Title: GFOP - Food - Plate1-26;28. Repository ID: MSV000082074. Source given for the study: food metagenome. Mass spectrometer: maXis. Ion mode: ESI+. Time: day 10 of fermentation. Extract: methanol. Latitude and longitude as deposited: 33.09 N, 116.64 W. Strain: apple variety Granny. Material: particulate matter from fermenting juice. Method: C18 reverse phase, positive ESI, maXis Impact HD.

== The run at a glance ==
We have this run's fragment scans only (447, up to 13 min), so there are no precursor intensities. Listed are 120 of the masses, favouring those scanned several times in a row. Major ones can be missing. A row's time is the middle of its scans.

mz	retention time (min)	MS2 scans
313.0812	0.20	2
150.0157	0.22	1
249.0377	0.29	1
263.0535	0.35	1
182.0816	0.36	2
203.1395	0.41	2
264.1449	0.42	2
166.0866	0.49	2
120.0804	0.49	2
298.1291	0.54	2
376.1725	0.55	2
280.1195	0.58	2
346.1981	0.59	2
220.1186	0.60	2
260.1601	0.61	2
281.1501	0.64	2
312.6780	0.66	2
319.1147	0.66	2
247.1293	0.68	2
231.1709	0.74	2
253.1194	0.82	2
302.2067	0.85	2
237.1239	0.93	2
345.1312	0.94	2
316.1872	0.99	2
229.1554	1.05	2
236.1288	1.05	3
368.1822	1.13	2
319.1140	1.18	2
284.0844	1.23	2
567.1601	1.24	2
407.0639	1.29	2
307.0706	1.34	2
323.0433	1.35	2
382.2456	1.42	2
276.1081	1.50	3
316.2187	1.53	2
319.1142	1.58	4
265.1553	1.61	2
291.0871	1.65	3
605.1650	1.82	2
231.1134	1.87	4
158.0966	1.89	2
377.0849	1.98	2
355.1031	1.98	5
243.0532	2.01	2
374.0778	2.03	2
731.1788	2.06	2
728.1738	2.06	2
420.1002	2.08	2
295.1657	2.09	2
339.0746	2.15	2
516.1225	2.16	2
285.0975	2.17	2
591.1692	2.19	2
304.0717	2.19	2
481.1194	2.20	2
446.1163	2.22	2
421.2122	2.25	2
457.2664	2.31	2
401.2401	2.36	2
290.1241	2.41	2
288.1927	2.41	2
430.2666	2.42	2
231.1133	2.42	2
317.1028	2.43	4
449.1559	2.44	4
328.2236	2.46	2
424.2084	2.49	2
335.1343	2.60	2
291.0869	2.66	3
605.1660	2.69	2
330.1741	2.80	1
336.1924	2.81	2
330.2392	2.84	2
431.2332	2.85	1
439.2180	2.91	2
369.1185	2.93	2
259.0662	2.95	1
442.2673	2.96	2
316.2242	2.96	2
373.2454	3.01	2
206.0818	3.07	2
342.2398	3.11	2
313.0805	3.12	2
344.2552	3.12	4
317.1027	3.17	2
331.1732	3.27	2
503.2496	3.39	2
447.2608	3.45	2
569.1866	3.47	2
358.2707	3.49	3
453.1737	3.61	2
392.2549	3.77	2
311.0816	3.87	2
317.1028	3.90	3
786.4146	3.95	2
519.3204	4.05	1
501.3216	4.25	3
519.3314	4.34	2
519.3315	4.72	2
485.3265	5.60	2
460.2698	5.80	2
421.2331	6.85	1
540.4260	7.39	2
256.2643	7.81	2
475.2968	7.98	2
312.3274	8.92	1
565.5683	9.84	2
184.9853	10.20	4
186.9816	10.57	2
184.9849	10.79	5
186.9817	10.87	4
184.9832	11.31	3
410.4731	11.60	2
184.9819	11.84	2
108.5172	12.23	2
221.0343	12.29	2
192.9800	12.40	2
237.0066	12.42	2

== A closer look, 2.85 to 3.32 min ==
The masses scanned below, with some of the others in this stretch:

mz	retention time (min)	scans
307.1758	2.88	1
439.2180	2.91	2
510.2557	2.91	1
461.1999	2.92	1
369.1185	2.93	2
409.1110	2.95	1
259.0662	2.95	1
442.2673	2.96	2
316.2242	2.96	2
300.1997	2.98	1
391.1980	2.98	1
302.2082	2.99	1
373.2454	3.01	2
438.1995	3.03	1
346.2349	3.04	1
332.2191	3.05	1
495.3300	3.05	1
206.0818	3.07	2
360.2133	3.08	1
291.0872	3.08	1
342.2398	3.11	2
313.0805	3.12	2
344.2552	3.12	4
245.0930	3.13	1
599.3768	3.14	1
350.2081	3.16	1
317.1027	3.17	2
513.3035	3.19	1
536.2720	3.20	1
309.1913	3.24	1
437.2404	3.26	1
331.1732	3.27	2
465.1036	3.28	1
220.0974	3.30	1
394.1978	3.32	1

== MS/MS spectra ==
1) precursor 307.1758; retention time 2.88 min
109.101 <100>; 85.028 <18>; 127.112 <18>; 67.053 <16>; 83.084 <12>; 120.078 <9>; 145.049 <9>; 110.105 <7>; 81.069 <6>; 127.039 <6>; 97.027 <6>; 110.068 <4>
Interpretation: Ion formula C14H27O7+; adduct and structure open. A better scan would help confirm this.
Annotated peaks: 145.049: C6H9O4+; 127.112: C8H15O+; 127.039: C6H7O3+; 109.101: C8H13+; 85.028: C4H5O2+

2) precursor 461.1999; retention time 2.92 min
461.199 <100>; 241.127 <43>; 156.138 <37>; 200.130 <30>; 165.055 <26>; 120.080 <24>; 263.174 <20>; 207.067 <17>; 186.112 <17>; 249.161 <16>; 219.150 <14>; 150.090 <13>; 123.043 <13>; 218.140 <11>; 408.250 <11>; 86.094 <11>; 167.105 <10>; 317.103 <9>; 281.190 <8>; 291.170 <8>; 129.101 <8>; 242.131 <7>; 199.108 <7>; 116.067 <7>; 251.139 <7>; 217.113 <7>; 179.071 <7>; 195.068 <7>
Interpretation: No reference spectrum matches. No confident formula. Low-mass fragments fit 156.138 C9H18NO+, 120.080 C8H10N+. Often a marker: 120.080 (phenylalanine immonium); isomers are possible.

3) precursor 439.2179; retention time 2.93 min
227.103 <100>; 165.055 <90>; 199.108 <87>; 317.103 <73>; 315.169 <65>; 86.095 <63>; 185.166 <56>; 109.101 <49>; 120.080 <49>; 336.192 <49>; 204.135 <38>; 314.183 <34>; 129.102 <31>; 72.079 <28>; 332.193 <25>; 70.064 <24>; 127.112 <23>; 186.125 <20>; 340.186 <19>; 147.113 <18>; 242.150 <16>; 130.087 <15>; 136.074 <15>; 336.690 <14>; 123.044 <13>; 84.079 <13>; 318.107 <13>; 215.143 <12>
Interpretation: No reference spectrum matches. No confident formula. Low-mass fragments fit 147.113 C6H15N2O2+, 130.087 C6H12NO2+, 129.102 C6H13N2O+, 127.112 C8H15O+, 123.044 C7H7O2+, 109.101 C8H13+.

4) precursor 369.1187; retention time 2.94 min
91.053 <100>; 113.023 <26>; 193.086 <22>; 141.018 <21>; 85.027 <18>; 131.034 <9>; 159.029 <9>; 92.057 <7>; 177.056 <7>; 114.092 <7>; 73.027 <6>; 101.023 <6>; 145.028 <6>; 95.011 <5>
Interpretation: Ion formula C17H21O9+; adduct and structure open. A better scan would help confirm this.
Annotated peaks: 193.086: C11H13O3+; 159.029: C6H7O5+; 145.028: C9H5O2+; 141.018: C6H5O4+; 131.034: C5H7O4+; 113.023: C5H5O3+; 101.023: C4H5O3+; 91.053: C7H7+; 85.027: C4H5O2+

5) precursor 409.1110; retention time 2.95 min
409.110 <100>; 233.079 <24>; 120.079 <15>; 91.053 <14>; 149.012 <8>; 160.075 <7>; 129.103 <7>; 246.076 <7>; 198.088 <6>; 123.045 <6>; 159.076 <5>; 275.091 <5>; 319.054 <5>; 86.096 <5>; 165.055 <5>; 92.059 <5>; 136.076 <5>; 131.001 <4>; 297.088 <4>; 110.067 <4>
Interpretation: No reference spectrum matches. No confident formula. Low-mass fragments fit 159.076 C6H11N2O3+, 136.076 C8H10NO+, 129.103 C6H13N2O+, 86.096 C5H12N+. Often a marker: 136.076 (tyrosine immonium), 86.096 (leucine or isoleucine immonium); isomers are possible.

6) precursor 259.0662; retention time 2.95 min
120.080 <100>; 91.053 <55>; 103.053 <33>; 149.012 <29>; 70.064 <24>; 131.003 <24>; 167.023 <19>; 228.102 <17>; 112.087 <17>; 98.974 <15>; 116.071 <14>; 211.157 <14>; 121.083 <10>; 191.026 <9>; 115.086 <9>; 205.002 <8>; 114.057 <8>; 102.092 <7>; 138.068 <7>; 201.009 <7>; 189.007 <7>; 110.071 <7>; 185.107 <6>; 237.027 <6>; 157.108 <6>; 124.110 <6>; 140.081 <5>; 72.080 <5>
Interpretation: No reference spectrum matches. No confident formula.

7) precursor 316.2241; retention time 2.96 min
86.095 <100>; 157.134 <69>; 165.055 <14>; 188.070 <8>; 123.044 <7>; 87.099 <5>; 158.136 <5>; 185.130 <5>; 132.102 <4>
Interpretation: C15H30N3O4+; most likely C15H29N3O4 as [M+H]+. No structure assigned. A better scan would help confirm this.
Annotated peaks: 165.055: C9H9O3+; 157.134: C8H17N2O+; 132.102: C6H14NO2+; 123.044: C7H7O2+; 86.095: C5H12N+

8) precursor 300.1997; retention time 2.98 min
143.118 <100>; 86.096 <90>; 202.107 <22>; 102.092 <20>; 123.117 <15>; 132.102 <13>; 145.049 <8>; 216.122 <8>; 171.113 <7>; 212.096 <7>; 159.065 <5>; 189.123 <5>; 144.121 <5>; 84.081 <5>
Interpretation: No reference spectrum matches. No confident formula. Low-mass fragments fit 143.118 C7H15N2O+, 132.102 C6H14NO2+, 123.117 C9H15+, 102.092 C5H12NO+, 84.081 C5H10N+.

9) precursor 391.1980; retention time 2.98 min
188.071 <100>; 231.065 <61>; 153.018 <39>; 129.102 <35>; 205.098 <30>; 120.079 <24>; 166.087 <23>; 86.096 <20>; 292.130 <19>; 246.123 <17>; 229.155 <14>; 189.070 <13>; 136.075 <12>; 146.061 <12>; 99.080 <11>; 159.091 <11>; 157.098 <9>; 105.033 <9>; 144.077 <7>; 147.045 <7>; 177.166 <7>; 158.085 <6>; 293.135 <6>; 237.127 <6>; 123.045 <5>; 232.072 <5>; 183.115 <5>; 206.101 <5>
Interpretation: C19H27N4O5+; most likely C19H26N4O5 as [M+H]+. No structure assigned.
Chance of each structure for C19H26N4O5 [M+H]+: CC(C)C(N)C(=O)NC(CO)C(=O)NC(Cc1c[nH]c2ccccc12)C(=O)O: 39%; other: 61%
Annotated peaks: 292.130: C14H18N3O4+ (loss of C5H9NO); 246.123: C13H16N3O2+; 237.127: C17H17O+; 232.072: C11H10N3O3+; 231.065: C13H11O4+; 229.155: C11H21N2O3+; 189.070: C15H9+; 188.071: C11H10NO2+; 166.087: C9H12NO2+; 159.091: C10H11N2+; 157.098: C7H13N2O2+; 153.018: C7H5O4+; 147.045: C9H7O2+; 146.061: C9H8NO+; 144.077: C5H10N3O2+; 136.075: C8H10NO+; 129.102: C6H13N2O+; 105.033: C7H5O+; 99.080: C6H11O+; 86.096: C5H12N+

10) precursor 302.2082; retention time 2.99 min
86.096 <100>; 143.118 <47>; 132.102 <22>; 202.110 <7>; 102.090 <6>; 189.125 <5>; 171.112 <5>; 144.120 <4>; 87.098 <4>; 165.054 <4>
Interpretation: C14H28N3O4+; most likely C14H27N3O4 as [M+H]+. No structure assigned. A better scan would help confirm this.
Annotated peaks: 171.112: C8H15N2O2+; 165.054: C9H9O3+; 143.118: C7H15N2O+; 132.102: C6H14NO2+; 86.096: C5H12N+

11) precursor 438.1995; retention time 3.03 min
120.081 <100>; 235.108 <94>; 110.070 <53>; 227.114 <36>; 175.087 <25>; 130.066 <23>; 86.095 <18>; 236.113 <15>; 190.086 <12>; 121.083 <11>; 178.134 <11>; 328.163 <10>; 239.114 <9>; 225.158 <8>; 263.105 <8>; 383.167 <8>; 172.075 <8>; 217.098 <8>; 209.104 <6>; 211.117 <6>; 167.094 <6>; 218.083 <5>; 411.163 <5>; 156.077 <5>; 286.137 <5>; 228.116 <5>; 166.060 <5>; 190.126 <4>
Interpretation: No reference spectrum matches. No confident formula. Low-mass fragments fit 130.066 C9H8N+, 120.081 C8H10N+. Often a marker: 130.066 (indole methylene), 120.081 (phenylalanine immonium); isomers are possible.

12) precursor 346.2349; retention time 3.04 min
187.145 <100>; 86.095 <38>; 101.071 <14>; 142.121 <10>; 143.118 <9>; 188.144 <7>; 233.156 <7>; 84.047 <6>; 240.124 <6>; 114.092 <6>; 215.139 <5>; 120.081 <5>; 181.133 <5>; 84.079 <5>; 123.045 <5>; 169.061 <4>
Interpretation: C16H32N3O5+; most likely C16H31N3O5 as [M+H]+. No structure assigned.
Chance of each structure for C16H31N3O5 [M+H]+: Thr-Ile-Leu, CCC(C)C(NC(=O)C(N)C(C)O)C(=O)NC(CC(C)C)C(=O)O: 10%; Thr-Ile-Ile, CCC(C)C(NC(=O)C(NC(=O)C(N)C(C)O)C(C)CC)C(=O)O: 8%; Thr-Leu-Ile, CCC(C)C(NC(=O)C(CC(C)C)NC(=O)C(N)C(C)O)C(=O)O: 5%; Thr-Leu-Leu, CC(C)CC(NC(=O)C(CC(C)C)NC(=O)C(N)C(C)O)C(=O)O: 4%; other: 73%
Annotated peaks: 215.139: C10H19N2O3+; 188.144: C13H18N+; 187.145: C9H19N2O2+; 181.133: C10H17N2O+; 169.061: C7H9N2O3+; 143.118: C7H15N2O+; 123.045: C7H7O2+; 120.081: C8H10N+; 101.071: C4H9N2O+

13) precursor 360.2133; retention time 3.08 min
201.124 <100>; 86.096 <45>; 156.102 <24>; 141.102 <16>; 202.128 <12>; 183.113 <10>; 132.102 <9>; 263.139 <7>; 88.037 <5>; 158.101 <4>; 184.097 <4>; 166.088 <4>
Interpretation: Ion formula C16H30N3O6+; adduct and structure open.

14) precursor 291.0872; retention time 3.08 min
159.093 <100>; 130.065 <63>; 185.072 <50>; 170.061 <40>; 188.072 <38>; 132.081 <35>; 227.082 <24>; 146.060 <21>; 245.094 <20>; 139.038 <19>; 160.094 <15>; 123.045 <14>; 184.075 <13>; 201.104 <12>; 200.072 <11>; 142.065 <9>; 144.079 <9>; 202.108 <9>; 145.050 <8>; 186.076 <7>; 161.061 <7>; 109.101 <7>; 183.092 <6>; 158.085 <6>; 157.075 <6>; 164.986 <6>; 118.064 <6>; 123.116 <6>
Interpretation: Probably not a sample metabolite as such: calcium adduct ion, CaC9H19N2O6+.

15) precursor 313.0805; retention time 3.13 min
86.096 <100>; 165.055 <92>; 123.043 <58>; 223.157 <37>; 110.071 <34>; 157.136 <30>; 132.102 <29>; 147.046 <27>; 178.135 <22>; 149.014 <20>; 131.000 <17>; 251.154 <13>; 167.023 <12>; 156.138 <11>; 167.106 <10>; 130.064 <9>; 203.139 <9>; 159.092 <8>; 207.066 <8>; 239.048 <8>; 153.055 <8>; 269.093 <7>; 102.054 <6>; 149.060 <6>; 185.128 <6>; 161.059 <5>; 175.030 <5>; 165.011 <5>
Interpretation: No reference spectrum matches. No confident formula. Neutral losses: C6H10O4 to 167.023. Low-mass fragments fit 159.092 C10H11N2+, 153.055 C8H9O3+, 132.102 C6H14NO2+, 110.071 C5H8N3+. Often a marker: 110.071 (histidine immonium); isomers are possible.

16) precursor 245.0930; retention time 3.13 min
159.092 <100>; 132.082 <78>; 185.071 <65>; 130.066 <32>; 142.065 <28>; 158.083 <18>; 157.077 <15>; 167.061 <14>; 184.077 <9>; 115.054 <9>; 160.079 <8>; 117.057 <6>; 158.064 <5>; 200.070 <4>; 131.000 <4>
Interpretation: C13H13N2O3+; most likely C13H12N2O3 as [M+H]+. No structure assigned. Class: Indoles and derivatives.
Chance of each structure for C13H12N2O3 [M+H]+: O=C(O)CC(=O)NC=Cc1c[nH]c2ccccc12 (in silico): 5%; 4-(1H-indol-3-yl)-2-oxopyrrolidine-3-carboxylic acid, O=C(O)C1C(=O)NCC1c1c[nH]c2ccccc12: 5%; other: 90%
Annotated peaks: 200.070: C12H10NO2+ (loss of CH3NO); 185.071: C11H9N2O+ (loss of C2H4O2); 167.061: C11H7N2+ (loss of C2H6O3); 159.092: C10H11N2+ (loss of C3H2O3); 158.083: C10H10N2+•; 157.077: C10H9N2+ (loss of C3H4O3); 142.065: C10H8N+; 132.082: C9H10N+; 130.066: C9H8N+; 115.054: C9H7+

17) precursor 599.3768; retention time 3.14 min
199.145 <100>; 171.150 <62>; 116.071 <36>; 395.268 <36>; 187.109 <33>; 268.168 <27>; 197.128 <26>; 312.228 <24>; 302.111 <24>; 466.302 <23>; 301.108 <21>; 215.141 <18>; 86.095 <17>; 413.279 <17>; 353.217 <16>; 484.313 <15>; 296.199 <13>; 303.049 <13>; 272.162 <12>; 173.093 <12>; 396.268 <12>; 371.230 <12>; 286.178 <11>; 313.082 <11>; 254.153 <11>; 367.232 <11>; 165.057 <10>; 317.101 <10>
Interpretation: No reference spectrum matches. No confident formula. Low-mass fragments fit 171.150 C9H19N2O+, 116.071 C5H10NO2+.

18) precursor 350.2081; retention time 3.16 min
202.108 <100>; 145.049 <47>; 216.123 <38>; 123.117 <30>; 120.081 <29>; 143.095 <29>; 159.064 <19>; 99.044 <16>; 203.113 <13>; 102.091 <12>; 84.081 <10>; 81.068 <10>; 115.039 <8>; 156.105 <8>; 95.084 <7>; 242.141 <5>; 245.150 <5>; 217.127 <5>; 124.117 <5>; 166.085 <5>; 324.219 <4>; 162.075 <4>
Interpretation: C18H28N3O4+; most likely C18H27N3O4 as [M+H]+. No structure assigned. A better scan would help confirm this.
Annotated peaks: 245.150: C11H21N2O4+; 216.123: C10H18NO4+; 202.108: C9H16NO4+; 166.085: C9H12NO2+; 162.075: C6H12NO4+; 145.049: C6H9O4+; 123.117: C9H15+; 120.081: C8H10N+; 115.039: C5H7O3+; 102.091: C5H12NO+; 99.044: C5H7O2+; 84.081: C5H10N+

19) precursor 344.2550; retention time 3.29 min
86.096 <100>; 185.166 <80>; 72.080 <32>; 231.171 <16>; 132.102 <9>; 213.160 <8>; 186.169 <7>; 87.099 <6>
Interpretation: C17H34N3O4+; most likely C17H33N3O4 as [M+H]+. No structure assigned.
Chance of each structure for C17H33N3O4 [M+H]+: Val-Ile-Ile, CCC(C)C(NC(=O)C(NC(=O)C(N)C(C)C)C(C)CC)C(=O)O: 6%; Val-Ile-Leu, CCC(C)C(NC(=O)C(N)C(C)C)C(=O)NC(CC(C)C)C(=O)O: 4%; Val-Leu-Ile, CCC(C)C(NC(=O)C(CC(C)C)NC(=O)C(N)C(C)C)C(=O)O: 3%; other: 87%
Annotated peaks: 231.171: C11H23N2O3+; 213.160: C11H21N2O2+; 185.166: C10H21N2O+; 132.102: C6H14NO2+; 86.096: C5H12N+; 72.080: C4H10N+

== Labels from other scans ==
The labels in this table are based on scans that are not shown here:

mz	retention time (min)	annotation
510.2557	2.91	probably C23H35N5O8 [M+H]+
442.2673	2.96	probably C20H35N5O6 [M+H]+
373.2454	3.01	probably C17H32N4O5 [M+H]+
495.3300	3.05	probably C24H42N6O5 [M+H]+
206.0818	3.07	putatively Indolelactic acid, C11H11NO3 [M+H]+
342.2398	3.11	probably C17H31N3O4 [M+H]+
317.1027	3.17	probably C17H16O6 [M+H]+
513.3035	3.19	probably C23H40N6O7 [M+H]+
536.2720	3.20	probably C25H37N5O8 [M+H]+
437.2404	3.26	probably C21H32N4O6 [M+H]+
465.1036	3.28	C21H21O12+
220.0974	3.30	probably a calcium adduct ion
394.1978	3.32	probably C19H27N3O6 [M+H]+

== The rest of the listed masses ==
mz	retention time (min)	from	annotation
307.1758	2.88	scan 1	probably C14H27O7+
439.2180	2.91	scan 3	not assigned
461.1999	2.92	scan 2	not assigned
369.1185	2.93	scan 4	probably C17H21O9+
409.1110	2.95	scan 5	not assigned
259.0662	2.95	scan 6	not assigned
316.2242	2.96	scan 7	probably C15H29N3O4 [M+H]+
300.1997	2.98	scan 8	not assigned
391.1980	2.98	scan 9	probably C19H26N4O5 [M+H]+
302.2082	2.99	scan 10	probably C14H27N3O4 [M+H]+
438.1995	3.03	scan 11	not assigned
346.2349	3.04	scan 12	probably C16H31N3O5 [M+H]+
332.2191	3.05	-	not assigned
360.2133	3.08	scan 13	probably C16H30N3O6+
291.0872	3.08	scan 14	probably a calcium adduct ion
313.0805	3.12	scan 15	not assigned
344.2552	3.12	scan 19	probably C17H33N3O4 [M+H]+
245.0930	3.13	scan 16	probably C13H12N2O3 [M+H]+
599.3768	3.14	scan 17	not assigned
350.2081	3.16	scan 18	probably C18H27N3O4 [M+H]+
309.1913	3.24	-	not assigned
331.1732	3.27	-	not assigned